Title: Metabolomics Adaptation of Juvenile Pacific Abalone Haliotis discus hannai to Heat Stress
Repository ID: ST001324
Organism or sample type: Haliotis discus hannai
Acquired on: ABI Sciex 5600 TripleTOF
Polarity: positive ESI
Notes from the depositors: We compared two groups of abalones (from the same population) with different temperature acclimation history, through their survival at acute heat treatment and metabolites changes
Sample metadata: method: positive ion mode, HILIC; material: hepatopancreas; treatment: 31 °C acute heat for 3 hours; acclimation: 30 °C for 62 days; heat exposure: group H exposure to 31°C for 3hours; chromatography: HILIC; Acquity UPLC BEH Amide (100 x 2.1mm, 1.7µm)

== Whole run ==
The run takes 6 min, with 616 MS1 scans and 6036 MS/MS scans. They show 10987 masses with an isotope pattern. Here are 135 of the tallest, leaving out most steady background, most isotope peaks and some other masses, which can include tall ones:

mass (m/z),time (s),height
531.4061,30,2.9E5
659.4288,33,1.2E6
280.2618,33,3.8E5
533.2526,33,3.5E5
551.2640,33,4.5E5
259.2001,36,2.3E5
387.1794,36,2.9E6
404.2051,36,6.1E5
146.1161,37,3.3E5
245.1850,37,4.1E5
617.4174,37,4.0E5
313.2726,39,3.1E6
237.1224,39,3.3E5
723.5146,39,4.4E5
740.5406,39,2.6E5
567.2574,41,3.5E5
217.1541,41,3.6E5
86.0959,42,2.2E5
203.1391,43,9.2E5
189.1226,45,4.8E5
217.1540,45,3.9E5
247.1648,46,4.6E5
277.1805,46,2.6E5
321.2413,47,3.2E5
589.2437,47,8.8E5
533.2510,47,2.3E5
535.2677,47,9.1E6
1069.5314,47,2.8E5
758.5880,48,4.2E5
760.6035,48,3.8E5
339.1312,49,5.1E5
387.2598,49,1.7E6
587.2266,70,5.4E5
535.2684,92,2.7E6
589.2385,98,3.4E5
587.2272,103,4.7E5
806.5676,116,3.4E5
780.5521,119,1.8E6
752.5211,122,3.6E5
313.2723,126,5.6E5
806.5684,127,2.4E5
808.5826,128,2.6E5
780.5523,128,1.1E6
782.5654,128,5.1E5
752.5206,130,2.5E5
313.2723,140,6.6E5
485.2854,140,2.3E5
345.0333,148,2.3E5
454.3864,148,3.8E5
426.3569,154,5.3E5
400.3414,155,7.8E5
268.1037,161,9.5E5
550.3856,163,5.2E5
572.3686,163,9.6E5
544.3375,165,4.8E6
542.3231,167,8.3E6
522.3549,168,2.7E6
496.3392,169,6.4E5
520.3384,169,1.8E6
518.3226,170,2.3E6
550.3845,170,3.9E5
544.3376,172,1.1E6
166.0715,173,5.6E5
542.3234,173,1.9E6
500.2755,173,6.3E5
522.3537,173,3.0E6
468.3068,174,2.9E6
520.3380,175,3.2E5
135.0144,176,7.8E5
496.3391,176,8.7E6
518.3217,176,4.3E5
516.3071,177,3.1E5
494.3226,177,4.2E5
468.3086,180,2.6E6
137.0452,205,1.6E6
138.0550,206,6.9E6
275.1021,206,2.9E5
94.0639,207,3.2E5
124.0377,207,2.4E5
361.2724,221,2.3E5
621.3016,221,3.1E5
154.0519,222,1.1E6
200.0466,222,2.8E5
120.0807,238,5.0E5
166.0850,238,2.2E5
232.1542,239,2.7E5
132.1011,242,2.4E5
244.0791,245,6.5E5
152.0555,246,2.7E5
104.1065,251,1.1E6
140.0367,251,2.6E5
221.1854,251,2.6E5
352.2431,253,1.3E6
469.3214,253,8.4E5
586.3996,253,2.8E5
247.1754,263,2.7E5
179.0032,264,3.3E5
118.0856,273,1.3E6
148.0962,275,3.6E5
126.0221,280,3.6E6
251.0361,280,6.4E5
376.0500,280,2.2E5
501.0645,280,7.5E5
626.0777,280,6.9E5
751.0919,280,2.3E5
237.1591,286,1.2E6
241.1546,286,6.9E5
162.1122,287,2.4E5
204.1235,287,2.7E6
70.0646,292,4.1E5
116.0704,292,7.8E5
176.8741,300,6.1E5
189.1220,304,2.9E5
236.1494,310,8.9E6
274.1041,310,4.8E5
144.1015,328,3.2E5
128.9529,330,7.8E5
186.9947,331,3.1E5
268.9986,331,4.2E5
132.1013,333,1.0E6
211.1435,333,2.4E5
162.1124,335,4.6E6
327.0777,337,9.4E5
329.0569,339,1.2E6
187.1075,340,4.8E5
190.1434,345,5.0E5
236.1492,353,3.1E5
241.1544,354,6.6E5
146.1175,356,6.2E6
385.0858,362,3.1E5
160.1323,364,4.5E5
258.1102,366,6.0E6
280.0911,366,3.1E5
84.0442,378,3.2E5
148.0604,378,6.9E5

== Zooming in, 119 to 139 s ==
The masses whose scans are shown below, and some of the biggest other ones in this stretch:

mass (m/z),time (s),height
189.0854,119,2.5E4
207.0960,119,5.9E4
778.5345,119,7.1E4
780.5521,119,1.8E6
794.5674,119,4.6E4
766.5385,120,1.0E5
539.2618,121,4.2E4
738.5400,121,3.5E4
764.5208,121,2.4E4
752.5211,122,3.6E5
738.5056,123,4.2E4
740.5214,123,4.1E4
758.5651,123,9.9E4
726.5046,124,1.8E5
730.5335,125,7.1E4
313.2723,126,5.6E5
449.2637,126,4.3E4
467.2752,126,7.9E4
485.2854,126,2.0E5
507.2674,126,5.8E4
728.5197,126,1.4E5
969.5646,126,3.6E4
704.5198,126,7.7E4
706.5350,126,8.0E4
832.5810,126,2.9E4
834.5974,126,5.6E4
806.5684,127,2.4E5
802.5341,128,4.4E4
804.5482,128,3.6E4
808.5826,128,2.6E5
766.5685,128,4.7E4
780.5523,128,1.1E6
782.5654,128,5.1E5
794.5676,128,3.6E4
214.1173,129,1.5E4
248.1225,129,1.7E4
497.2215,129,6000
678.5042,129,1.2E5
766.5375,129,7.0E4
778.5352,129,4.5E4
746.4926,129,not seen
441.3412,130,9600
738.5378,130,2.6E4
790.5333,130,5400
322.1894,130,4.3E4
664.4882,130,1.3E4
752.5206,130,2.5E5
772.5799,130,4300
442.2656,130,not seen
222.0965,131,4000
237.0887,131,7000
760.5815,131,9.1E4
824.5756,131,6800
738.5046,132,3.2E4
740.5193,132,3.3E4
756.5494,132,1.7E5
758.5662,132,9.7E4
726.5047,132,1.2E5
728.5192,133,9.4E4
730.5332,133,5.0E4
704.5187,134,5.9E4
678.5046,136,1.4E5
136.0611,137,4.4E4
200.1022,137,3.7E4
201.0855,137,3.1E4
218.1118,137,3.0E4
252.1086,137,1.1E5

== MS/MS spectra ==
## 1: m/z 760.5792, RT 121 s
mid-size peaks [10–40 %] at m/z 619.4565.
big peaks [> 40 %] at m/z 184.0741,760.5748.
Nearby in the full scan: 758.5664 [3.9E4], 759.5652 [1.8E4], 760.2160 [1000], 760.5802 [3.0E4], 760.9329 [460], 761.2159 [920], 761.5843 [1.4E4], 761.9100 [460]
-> [M+H]+ of PC 34:1, C42H82NO8P (rule-based lipid annotation).
Peak assignments: 184.0741: C5H15NO4P+

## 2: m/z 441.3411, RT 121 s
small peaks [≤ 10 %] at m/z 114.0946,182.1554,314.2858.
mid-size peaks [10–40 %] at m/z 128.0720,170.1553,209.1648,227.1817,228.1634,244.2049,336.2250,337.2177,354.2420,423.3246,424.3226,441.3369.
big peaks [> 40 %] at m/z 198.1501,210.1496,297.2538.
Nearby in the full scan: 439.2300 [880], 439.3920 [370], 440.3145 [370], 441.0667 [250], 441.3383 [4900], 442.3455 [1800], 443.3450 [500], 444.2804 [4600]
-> Likely formula C23H44N4O4 ([M+H]+, ion C23H45N4O4+). Estimated probability 0.94.
Peak assignments: 128.0720: C6H10NO2+ | 170.1553: C10H20NO+ | 182.1554: C11H20NO+ | 198.1501: C11H20NO2+ | 209.1648: C12H21N2O+ | 210.1496: C12H20NO2+ | 227.1817: C17H23+ | 244.2049: C12H26N3O2+ | 297.2538: C17H33N2O2+ | 314.2858: C22H36N+ | 354.2420: C18H32N3O4+ | 424.3226: C23H42N3O4+

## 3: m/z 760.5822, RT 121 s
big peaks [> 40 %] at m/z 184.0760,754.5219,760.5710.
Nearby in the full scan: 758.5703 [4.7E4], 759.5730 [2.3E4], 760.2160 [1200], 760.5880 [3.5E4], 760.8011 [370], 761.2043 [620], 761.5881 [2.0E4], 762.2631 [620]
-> Level 3: PC 34:1 | C42H82NO8P | [M+H]+. Sum composition; the individual chains are not resolved.

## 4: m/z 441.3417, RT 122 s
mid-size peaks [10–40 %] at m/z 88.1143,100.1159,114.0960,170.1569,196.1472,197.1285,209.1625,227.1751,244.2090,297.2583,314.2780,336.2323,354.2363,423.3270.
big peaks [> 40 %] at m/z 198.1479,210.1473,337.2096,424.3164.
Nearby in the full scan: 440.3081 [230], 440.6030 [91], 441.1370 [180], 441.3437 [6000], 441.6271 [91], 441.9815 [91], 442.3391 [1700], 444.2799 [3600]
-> Likely formula C23H44N4O4 ([M+H]+, ion C23H45N4O4+). Estimated probability 0.93.
Peak assignments: 88.1143: C5H14N+ | 170.1569: C10H20NO+ | 197.1285: C10H17N2O2+ | 209.1625: C7H21N4O3+ | 210.1473: C7H20N3O4+ | 227.1751: C12H23N2O2+ | 424.3164: C23H42N3O4+

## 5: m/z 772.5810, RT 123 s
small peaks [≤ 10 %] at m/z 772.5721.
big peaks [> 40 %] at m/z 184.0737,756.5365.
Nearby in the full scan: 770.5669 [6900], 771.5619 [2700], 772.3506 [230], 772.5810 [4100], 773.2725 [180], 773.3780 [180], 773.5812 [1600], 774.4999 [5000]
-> Composition C43H83NO8P+; not identified further. Some main peaks are unassigned, so the spectrum may be mixed.

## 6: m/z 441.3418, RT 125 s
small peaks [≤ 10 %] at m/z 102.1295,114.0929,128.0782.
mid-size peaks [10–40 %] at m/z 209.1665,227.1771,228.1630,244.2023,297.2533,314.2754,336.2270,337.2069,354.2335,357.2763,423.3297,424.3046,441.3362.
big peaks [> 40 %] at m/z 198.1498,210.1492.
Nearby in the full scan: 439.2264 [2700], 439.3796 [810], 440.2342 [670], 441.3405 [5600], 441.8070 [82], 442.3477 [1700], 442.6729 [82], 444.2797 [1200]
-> Likely formula C23H44N4O4 ([M+H]+, ion C23H45N4O4+). A better scan would help confirm this. Estimated probability 0.92.
Peak assignments: 102.1295: C6H16N+ | 114.0929: C6H12NO+ | 198.1498: C11H20NO2+ | 209.1665: C12H21N2O+ | 227.1771: C12H23N2O2+ | 228.1630: C12H22NO3+ | 244.2023: C12H26N3O2+ | 297.2533: C17H33N2O2+ | 357.2763: C19H37N2O4+

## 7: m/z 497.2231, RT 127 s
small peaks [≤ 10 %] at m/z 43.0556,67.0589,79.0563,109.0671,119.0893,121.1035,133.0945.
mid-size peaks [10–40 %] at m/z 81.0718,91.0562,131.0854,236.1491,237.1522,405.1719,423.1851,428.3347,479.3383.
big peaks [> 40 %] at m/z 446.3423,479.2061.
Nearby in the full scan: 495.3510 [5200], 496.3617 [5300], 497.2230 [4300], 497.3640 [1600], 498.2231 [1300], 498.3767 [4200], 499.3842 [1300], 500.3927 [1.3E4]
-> Small ions: 121.1035 C9H13+, 109.0671 C7H9O+, 81.0718 C6H9+, 79.0563 C6H7+, 43.0556 C3H7+.

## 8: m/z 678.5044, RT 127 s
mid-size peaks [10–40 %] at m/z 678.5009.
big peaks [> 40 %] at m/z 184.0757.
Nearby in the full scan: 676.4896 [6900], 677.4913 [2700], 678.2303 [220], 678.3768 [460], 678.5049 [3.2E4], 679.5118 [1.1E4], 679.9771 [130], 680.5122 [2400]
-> Probably PC 28:0, C36H72NO8P, as [M+H]+. Estimated probability 0.90.

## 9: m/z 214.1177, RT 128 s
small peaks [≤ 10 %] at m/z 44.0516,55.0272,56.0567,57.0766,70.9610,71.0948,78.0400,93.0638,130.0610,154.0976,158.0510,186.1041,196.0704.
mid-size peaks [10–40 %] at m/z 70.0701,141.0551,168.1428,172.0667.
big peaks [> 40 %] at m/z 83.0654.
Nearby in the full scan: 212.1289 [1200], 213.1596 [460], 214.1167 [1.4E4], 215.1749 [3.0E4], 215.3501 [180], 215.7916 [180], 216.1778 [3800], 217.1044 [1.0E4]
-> Ion formula probably C9H16N3O3+. The call may need more than this one scan. Some main peaks are unassigned, so the spectrum may be mixed.

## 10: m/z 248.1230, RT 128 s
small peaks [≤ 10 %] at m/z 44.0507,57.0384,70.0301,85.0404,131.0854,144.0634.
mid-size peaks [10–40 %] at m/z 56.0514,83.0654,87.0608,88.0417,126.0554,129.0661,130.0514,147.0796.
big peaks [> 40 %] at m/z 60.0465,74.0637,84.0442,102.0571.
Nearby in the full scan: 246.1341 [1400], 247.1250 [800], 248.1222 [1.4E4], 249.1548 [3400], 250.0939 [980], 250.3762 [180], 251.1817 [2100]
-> Likely formula C9H17N3O5 ([M+H]+, ion C9H18N3O5+). Estimated probability 0.86.
Peak assignments: 44.0507: C2H6N+ | 56.0514: C3H6N+ | 70.0301: C3H4NO+ | 84.0442: C4H6NO+ | 85.0404: C3H5N2O+ | 102.0571: C4H8NO2+ | 126.0554: C6H8NO2+ | 129.0661: C5H9N2O2+ | 130.0514: C5H8NO3+

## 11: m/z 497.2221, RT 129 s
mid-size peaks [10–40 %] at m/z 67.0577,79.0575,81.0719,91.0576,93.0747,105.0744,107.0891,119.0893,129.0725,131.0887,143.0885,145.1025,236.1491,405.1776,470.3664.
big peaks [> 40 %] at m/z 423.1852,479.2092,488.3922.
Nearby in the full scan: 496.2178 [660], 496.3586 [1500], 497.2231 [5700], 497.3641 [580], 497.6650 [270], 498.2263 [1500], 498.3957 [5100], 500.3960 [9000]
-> Small ions: 145.1025 C11H13+, 81.0719 C6H9+.

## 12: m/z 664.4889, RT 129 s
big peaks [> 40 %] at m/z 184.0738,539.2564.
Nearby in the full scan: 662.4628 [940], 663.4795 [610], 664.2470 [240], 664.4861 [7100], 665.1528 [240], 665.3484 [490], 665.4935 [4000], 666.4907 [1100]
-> Fragments are those of a phosphatidylcholine. Mass fits PC 27:0, C35H70NO8P, as [M+H]+. Only the total of carbons and double bonds is known.
Peak assignments: 184.0738: C5H15NO4P+

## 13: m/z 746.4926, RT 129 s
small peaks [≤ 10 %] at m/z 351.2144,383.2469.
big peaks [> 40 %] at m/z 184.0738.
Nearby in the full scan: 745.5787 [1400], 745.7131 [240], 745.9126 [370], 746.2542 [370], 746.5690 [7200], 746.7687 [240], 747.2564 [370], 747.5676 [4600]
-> Ion formula probably C37H74NNaO10P+. This ion alone may not settle the call. Estimated probability 0.79.

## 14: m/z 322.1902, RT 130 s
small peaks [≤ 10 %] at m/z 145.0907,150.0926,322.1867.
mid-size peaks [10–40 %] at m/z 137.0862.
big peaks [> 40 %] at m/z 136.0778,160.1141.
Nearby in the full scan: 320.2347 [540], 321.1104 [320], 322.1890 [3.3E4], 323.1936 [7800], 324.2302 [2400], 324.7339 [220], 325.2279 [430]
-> Composition C20H24N3O+; not identified further. Estimated probability 1.00.
Peak assignments: 136.0778: C8H10NO+ | 150.0926: C9H12NO+ | 160.1141: C11H14N+

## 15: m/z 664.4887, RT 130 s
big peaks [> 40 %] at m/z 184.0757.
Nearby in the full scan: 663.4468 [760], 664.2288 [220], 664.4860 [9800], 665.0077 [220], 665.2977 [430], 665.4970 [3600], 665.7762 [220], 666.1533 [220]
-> Level 3: PC 27:0 | C35H70NO8P | [M+H]+. Only the total of carbons and double bonds is known.

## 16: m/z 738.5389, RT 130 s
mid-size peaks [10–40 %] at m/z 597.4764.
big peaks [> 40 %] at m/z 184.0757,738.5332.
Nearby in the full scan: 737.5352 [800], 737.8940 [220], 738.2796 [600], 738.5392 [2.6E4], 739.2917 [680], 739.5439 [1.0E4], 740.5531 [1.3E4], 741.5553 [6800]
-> [M+H]+ of PC O-34:5, C42H76NO7P (rule-based lipid annotation). Only the total of carbons and double bonds is known.

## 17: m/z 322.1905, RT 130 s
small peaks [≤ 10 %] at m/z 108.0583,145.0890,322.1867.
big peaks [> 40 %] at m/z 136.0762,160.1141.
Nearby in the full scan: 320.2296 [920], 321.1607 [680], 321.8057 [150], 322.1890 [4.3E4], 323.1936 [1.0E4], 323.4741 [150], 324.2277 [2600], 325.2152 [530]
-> Composition C20H24N3O+; not identified further. Estimated probability 1.00.
Peak assignments: 136.0762: C8H10NO+ | 160.1141: C11H14N+

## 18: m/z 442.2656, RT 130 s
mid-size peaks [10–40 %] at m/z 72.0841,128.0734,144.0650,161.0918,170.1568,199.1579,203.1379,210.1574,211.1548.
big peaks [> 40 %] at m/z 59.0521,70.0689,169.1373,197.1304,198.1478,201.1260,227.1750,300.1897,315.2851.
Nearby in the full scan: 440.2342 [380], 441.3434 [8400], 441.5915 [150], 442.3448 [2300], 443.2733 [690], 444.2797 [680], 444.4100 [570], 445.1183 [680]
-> Small ions: 170.1568 C10H20NO+, 161.0918 C6H13N2O3+.

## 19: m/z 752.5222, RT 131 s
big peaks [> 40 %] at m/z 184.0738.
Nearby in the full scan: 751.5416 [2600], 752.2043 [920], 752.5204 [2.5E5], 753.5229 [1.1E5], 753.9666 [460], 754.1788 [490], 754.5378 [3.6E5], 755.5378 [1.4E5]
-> Composition C40H76NNaO8P+; not identified further. Estimated probability 0.95. Likely class: Glycerophospholipids. This ion alone may not settle the call.

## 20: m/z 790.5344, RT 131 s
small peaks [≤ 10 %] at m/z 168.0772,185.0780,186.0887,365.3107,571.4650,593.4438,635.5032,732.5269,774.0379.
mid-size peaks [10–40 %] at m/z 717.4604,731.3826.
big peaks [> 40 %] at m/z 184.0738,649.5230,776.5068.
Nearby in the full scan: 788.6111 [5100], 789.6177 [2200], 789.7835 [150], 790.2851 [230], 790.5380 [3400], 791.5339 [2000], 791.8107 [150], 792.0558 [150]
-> Ion formula probably C45H77NO8P+.

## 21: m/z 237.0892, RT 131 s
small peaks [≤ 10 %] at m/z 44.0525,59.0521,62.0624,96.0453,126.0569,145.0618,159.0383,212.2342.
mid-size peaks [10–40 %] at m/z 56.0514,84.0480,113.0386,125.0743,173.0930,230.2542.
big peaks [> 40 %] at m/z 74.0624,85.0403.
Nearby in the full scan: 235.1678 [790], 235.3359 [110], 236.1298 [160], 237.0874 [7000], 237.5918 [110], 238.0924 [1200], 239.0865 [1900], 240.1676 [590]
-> Small ions: 85.0403 C3H5N2O+, 56.0514 C3H6N+.

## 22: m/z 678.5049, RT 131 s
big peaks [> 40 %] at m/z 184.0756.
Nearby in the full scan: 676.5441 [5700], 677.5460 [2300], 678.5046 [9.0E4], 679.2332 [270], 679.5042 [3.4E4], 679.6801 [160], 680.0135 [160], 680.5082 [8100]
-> Likely formula C36H72NO8P ([M+H]+, ion C36H73NO8P+). Estimated probability 1.00. Likely class: Glycerophospholipids.

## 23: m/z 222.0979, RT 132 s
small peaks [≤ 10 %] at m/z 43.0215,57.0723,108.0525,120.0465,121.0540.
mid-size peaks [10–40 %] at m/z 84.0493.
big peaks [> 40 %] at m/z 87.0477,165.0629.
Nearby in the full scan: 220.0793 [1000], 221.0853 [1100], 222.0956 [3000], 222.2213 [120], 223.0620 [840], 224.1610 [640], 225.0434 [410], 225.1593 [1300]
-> Ion formula probably C9H12N5O2+. The call may need more than this one scan.

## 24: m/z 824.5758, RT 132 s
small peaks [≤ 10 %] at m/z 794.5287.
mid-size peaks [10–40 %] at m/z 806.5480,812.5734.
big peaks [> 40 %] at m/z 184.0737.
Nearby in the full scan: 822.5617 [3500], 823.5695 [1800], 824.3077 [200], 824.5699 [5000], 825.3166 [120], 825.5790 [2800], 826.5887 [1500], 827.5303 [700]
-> Probably PC 38:5;O, C46H82NO9P, as [M+H]+. Estimated probability 0.75.
Peak assignments: 184.0737: C5H15NO4P+

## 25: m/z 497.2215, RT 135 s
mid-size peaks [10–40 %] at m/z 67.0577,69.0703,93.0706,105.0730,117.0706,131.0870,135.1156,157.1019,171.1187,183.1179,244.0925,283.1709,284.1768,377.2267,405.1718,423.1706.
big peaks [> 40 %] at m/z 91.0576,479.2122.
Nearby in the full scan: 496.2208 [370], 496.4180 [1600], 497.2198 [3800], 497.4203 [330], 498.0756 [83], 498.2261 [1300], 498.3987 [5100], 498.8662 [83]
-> Small ions: 171.1187 C13H15+, 131.0870 C10H11+, 93.0706 C7H9+, 69.0703 C5H9+.

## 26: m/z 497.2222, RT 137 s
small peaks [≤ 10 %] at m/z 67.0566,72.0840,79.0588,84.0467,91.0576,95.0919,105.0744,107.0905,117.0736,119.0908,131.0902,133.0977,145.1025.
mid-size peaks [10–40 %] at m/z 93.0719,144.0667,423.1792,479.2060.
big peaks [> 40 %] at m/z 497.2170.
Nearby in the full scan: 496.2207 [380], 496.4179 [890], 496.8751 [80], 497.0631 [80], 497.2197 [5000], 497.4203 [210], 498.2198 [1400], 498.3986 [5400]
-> Small ions: 145.1025 C11H13+, 144.0667 C6H10NO3+, 93.0719 C7H9+.

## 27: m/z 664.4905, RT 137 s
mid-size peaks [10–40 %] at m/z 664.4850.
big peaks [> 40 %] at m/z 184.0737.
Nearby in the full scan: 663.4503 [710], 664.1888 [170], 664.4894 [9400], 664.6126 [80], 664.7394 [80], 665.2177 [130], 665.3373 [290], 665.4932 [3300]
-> Lipid: PC 27:0 (C35H70NO8P, [M+H]+).
Peak assignments: 184.0737: C5H15NO4P+

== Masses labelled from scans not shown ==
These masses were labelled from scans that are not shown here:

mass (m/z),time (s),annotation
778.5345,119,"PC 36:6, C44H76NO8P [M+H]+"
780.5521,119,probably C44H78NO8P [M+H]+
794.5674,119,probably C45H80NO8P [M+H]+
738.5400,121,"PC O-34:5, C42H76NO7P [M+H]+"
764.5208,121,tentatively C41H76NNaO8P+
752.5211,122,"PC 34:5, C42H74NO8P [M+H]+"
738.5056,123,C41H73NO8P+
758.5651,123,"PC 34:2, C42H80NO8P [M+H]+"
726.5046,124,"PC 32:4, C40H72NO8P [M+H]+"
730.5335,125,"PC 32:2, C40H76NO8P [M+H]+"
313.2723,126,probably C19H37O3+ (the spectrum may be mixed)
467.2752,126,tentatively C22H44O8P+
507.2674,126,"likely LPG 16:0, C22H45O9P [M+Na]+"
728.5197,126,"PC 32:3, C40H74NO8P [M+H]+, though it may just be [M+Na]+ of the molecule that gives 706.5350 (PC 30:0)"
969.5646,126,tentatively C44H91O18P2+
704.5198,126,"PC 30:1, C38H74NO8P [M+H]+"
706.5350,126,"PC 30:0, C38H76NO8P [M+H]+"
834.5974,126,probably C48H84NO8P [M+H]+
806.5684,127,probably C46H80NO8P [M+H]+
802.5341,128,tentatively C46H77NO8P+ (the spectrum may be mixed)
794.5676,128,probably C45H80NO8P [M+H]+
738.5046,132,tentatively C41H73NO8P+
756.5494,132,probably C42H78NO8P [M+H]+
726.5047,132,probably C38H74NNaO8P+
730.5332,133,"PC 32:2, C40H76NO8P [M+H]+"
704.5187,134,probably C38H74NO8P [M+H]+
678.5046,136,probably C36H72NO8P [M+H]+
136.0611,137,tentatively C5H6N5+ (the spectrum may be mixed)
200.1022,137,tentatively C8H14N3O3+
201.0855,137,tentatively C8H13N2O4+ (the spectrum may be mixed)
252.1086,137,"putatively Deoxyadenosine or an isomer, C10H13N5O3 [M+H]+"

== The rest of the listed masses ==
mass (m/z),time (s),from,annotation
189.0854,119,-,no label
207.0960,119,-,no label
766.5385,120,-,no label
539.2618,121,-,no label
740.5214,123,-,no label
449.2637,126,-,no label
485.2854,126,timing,probably [M+H]+ of the molecule that gives 507.2674 (likely LPG 16:0)
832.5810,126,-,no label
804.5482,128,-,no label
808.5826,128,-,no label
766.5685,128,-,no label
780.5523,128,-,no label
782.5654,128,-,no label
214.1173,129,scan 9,tentatively C9H16N3O3+ (the spectrum may be mixed)
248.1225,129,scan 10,probably C9H17N3O5 [M+H]+
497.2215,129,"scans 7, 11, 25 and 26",no label
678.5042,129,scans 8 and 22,"likely PC 28:0, C36H72NO8P [M+H]+"
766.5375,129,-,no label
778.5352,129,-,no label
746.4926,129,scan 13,"tentatively C37H74NNaO10P+ (not in the survey scan, so doubtful)"
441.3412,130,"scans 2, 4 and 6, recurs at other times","probably C23H44N4O4 [M+H]+ (perhaps background, or a peak's tail)"
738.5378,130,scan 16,"PC O-34:5, C42H76NO7P [M+H]+"
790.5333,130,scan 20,tentatively C45H77NO8P+
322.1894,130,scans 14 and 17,C20H24N3O+
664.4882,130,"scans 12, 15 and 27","PC 27:0, C35H70NO8P [M+H]+"
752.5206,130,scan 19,probably C40H76NNaO8P+
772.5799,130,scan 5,probably C43H83NO8P+ (the spectrum may be mixed)
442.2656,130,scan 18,no label
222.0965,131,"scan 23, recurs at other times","tentatively C9H12N5O2+ (perhaps background, or a peak's tail)"
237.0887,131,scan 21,no label
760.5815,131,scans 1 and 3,"PC 34:1, C42H82NO8P [M+H]+"
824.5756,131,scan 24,"likely PC 38:5;O, C46H82NO9P [M+H]+"
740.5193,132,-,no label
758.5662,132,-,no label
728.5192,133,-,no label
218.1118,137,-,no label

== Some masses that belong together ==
- At 126 s, 2 masses probably come from one molecule, likely LPG 16:0 (C22H45O9P): 507.2674 [M+Na]+ and 485.2854 [M+H]+.